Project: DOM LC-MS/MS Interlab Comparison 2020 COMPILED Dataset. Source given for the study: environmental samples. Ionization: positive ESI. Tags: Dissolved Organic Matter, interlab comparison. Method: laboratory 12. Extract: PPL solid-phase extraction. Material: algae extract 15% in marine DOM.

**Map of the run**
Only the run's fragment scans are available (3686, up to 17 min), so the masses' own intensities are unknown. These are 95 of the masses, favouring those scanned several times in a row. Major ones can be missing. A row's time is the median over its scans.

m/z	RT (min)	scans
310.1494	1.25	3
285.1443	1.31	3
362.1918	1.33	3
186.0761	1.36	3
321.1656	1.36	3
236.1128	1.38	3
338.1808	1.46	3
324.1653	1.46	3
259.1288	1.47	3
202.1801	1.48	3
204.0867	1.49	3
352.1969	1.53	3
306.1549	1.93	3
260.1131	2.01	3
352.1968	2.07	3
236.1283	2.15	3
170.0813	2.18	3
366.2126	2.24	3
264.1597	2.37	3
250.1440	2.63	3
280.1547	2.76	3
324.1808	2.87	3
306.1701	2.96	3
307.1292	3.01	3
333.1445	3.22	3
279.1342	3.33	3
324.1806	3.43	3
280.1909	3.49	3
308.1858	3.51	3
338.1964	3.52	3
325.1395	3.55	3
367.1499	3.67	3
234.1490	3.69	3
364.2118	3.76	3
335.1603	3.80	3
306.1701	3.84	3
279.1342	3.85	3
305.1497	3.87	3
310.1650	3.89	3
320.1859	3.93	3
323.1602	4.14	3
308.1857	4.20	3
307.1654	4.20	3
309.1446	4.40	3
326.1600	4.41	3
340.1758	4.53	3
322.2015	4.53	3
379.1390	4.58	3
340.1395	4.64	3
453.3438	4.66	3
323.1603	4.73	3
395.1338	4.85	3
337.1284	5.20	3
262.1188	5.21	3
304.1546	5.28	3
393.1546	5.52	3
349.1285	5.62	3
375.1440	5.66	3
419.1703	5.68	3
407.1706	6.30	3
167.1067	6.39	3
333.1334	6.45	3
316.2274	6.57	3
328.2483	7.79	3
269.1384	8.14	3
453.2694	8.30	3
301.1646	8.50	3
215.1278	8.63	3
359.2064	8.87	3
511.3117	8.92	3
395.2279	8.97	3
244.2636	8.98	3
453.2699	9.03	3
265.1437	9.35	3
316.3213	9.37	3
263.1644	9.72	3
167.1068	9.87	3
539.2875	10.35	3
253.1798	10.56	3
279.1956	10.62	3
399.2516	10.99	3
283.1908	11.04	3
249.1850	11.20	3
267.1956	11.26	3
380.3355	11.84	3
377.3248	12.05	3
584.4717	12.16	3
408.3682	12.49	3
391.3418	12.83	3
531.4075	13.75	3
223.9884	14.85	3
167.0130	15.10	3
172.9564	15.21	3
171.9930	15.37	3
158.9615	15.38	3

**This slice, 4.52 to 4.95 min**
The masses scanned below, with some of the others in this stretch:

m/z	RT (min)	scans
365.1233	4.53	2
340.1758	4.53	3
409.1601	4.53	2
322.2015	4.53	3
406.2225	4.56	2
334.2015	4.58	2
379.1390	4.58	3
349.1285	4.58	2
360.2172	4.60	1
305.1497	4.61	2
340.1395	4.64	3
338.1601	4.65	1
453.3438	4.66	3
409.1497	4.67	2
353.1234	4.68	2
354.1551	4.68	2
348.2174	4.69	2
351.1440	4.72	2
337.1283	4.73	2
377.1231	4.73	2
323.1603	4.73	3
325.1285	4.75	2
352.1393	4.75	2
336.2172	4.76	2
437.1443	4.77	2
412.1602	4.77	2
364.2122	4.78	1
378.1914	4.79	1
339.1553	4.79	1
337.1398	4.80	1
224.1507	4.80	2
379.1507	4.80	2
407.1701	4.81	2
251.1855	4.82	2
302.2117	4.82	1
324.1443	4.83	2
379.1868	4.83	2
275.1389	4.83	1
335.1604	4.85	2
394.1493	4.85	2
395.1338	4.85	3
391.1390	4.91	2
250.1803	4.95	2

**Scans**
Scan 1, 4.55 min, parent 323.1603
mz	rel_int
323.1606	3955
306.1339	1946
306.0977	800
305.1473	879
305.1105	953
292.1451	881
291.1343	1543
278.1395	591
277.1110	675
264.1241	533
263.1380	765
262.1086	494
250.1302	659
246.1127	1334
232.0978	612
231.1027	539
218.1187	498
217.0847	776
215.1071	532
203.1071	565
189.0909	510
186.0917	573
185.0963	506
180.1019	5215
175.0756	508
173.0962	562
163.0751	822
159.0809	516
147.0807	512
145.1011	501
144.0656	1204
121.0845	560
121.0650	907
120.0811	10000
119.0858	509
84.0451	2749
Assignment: Likely formula C16H22N2O5 ([M+H]+, ion C16H23N2O5+). Confidence 0.94.
Ranked candidates for C16H22N2O5 [M+H]+: COC(=O)C(N)CCC(=O)NC(Cc1ccccc1)C(=O)OC (in silico) 0.19; something else 0.81

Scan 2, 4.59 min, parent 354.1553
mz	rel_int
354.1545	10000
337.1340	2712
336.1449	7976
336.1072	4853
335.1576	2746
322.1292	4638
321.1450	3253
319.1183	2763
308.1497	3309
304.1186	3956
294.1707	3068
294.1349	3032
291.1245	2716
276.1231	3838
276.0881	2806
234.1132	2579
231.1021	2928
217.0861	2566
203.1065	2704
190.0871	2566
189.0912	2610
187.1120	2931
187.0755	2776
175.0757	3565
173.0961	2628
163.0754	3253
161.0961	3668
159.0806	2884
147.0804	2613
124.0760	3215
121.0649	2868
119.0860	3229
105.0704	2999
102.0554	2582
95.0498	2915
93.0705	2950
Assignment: Composition C17H24NO7+; not identified further. Confidence 0.99.

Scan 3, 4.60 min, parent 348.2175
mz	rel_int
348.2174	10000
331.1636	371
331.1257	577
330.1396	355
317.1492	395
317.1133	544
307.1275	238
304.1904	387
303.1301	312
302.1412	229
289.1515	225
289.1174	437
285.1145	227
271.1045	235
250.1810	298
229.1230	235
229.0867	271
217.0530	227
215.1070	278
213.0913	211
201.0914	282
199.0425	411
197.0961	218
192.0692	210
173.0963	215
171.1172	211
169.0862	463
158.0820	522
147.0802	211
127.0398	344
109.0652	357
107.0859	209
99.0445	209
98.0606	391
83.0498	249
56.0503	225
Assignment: Tentative composition C20H30NO4+.

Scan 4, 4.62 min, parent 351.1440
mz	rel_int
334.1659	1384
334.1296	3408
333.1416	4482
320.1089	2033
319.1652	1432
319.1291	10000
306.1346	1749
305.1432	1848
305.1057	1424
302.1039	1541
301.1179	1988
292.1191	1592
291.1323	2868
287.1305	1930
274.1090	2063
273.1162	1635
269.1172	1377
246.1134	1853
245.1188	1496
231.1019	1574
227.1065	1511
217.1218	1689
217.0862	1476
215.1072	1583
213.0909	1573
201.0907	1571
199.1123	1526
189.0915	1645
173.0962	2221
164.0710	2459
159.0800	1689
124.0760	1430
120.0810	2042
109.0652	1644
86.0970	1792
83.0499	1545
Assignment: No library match. No confident formula. Precursor loses C6H10O5 to 189.0915. Small ions: 124.0760 C7H10NO+, 120.0810 C8H10N+, 109.0652 C7H9O+, 86.0970 C5H12N+, 83.0499 C5H7O+.

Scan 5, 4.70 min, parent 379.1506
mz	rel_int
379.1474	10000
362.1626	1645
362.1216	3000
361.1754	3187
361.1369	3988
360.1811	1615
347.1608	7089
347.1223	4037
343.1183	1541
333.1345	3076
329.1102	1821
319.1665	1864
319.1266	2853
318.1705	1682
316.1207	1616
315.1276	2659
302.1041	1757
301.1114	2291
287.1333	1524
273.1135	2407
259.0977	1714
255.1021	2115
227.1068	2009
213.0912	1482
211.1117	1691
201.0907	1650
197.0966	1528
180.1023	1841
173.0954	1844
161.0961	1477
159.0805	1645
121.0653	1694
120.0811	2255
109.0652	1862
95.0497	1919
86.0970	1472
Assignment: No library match. No confident formula. Small ions: 121.0653 C8H9O+, 120.0811 C8H10N+, 109.0652 C7H9O+, 95.0497 C6H7O+, 86.0970 C5H12N+.

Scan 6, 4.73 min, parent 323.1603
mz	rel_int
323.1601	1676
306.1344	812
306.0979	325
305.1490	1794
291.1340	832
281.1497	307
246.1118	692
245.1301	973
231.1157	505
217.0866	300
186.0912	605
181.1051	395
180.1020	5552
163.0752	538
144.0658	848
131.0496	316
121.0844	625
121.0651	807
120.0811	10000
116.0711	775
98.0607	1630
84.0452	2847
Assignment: Composition C16H23N2O5+; not identified further. Confidence 1.00.

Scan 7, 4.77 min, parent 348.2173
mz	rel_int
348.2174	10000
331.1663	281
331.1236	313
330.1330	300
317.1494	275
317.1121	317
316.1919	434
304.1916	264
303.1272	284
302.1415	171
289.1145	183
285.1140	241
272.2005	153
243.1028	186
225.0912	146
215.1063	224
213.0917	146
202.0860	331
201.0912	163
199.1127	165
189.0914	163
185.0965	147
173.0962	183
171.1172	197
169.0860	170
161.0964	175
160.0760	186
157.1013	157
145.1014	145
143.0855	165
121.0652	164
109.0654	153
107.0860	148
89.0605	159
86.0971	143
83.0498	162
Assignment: Composition C20H30NO4+; not identified further. Confidence 0.99.

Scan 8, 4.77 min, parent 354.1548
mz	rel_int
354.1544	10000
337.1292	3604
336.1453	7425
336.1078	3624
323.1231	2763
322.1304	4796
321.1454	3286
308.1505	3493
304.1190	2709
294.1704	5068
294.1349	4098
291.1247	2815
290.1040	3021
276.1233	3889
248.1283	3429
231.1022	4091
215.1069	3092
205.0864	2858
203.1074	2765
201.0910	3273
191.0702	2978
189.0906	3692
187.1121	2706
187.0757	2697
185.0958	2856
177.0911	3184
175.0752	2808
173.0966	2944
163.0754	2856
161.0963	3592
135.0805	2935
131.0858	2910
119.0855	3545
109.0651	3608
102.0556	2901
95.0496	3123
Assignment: Composition C17H24NO7+; not identified further. Confidence 0.99.

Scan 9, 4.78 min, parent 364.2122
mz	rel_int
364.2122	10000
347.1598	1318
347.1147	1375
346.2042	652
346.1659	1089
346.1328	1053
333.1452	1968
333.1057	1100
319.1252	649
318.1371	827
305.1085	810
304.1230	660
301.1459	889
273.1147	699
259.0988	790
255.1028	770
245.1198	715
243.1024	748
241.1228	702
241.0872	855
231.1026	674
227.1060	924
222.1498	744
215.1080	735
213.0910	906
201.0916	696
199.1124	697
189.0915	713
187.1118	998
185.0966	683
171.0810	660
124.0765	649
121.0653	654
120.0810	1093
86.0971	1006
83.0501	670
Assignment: Likely calcium adduct ion: CaC14H34N3O5+. Confidence 0.62.

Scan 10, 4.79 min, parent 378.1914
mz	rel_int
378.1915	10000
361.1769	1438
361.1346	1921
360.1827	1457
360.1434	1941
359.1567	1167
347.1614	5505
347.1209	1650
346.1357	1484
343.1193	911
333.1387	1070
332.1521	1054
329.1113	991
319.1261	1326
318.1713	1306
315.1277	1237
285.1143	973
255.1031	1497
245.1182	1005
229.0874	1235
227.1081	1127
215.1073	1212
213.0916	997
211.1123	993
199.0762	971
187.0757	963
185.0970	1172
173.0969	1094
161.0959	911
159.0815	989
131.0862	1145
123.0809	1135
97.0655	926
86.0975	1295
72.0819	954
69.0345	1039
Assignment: Tentative composition C20H28NO6+. Confidence 0.56.

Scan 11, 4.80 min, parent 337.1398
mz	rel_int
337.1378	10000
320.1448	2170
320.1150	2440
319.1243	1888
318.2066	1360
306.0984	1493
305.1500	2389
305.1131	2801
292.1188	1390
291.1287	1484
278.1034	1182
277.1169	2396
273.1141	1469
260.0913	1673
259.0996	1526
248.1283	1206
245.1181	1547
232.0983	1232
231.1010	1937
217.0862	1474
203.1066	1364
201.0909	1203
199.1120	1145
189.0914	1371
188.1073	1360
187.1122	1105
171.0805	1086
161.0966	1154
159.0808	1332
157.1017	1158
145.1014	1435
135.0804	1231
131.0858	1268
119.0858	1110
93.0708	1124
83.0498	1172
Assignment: Composition C16H21N2O6+; not identified further. This scan alone may not settle the call. Confidence 0.97.

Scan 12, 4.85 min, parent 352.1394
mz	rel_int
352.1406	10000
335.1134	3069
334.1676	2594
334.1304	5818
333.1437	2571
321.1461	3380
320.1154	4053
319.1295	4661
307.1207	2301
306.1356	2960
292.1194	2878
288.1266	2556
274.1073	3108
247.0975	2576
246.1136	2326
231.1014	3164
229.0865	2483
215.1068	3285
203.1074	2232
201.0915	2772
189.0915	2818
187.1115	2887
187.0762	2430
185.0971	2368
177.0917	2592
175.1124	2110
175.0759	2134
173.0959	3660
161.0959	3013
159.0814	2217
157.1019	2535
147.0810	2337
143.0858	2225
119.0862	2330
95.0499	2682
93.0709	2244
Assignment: Composition C17H22NO7+; not identified further. Confidence 0.97.

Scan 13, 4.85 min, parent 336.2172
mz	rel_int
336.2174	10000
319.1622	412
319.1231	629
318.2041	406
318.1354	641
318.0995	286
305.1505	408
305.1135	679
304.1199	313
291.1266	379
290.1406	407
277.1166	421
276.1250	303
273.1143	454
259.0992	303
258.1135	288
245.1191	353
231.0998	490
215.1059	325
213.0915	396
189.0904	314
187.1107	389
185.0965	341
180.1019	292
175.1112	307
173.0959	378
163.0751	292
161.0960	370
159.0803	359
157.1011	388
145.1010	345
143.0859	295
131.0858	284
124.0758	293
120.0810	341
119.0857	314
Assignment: Tentative composition C19H30NO4+.

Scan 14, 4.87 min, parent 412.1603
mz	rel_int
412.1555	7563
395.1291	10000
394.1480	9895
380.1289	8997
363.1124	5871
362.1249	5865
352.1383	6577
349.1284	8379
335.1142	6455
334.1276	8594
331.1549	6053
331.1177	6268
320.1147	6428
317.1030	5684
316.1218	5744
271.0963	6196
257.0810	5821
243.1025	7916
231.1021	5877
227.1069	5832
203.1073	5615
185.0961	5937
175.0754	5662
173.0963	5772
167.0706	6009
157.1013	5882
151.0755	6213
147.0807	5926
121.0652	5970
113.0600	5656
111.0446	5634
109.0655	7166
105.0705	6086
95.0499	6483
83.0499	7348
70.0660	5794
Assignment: Composition C19H26NO9+; not identified further. Confidence 0.99.

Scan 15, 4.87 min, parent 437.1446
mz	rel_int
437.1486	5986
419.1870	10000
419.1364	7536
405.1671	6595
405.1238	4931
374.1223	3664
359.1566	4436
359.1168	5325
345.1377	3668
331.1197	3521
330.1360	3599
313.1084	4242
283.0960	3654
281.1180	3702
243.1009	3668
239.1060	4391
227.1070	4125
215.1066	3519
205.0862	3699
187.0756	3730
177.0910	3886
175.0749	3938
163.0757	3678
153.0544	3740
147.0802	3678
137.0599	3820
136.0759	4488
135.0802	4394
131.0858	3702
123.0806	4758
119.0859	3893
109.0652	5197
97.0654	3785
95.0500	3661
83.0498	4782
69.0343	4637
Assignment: Tentative composition C21H25O10+. Confidence 0.81.

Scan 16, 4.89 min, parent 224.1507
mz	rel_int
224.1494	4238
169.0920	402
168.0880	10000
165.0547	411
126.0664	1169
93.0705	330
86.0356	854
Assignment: Likely formula C10H17N5O ([M+H]+, ion C10H18N5O+). Confidence 0.98. Class: Triazines.
Ranked candidates for C10H17N5O [M+H]+: CC(C)(C)Nc1nc(NC2CC2)nc(=O)[nH]1 0.49; C=CCOc1nc(N)nc(NC(C)(C)C)n1 (in silico) 0.04; something else 0.47

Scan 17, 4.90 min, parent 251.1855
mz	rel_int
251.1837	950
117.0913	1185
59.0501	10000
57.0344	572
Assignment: Tentatively Tetrapropylene glycol, CC(O)COC(C)COC(C)COC(C)CO (C12H26O5, [M+H]+). Confidence 0.52. Class: Organooxygen compounds.
Ranked candidates for C12H26O5 [M+H]+: Tetrapropylene glycol, CC(O)COC(C)COC(C)COC(C)CO 0.52; CC(O)COCC(C)OC(C)COCC(C)O 0.07; 1-[2-[2-(2-hydroxypropoxy)propoxy]propoxy]propan-2-ol, CC(O)COCC(C)OCC(C)OCC(C)O 0.06; 3-[3-[3-(3-hydroxypropoxy)propoxy]propoxy]propan-1-ol, OCCCOCCCOCCCOCCCO 0.04; something else 0.31

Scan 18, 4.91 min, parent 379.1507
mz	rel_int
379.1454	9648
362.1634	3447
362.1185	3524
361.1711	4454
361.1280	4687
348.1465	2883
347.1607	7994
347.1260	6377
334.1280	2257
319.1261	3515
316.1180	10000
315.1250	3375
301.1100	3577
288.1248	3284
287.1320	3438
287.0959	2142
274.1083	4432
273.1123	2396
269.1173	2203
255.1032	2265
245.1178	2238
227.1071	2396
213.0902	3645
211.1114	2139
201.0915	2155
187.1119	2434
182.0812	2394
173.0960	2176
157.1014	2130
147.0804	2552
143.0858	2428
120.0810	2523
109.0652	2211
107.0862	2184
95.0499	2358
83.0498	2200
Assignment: Tentative composition C18H23N2O7+. This scan alone may not settle the call. Confidence 0.86.

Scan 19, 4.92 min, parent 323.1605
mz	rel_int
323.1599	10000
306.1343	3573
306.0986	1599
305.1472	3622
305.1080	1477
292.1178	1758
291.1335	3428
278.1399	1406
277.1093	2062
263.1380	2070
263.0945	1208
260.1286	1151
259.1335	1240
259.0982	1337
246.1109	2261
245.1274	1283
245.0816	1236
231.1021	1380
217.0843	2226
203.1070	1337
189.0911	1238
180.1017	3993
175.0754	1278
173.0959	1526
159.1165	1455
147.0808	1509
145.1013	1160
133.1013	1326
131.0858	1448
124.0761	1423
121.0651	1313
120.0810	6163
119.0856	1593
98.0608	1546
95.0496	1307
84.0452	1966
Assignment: Tentative composition C16H23N2O5+. Confidence 0.82.

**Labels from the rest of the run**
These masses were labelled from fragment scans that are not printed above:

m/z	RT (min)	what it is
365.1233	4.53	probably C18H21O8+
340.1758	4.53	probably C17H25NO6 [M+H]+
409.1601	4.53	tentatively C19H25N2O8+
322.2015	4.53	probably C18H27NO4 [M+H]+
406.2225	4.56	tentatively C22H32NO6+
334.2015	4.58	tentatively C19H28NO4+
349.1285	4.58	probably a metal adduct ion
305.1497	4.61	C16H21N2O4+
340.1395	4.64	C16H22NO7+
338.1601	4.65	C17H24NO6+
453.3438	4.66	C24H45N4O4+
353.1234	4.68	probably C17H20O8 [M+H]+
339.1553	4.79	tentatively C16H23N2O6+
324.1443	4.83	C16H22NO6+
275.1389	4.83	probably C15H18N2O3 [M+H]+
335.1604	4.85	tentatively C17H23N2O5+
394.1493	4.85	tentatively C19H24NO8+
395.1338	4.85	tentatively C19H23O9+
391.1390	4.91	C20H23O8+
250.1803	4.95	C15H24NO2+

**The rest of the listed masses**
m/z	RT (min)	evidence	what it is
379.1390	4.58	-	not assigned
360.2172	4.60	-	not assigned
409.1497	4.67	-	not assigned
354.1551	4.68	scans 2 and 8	C17H24NO7+
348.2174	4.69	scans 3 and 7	tentatively C20H30NO4+
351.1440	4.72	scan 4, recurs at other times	not assigned (perhaps background, or a peak's tail)
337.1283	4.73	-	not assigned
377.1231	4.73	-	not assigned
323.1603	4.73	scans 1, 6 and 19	probably C16H22N2O5 [M+H]+
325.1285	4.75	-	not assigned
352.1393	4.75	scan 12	C17H22NO7+
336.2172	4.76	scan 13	tentatively C19H30NO4+
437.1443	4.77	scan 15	tentatively C21H25O10+
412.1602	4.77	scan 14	C19H26NO9+
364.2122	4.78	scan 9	probably a calcium adduct ion
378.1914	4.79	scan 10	tentatively C20H28NO6+
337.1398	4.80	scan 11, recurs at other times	probably C16H21N2O6+ (perhaps background, or a peak's tail)
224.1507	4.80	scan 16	probably C10H17N5O [M+H]+
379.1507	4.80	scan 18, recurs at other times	tentatively C18H23N2O7+ (perhaps background, or a peak's tail)
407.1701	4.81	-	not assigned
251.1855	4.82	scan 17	tentatively Tetrapropylene glycol, C12H26O5 [M+H]+, usually a lab contaminant
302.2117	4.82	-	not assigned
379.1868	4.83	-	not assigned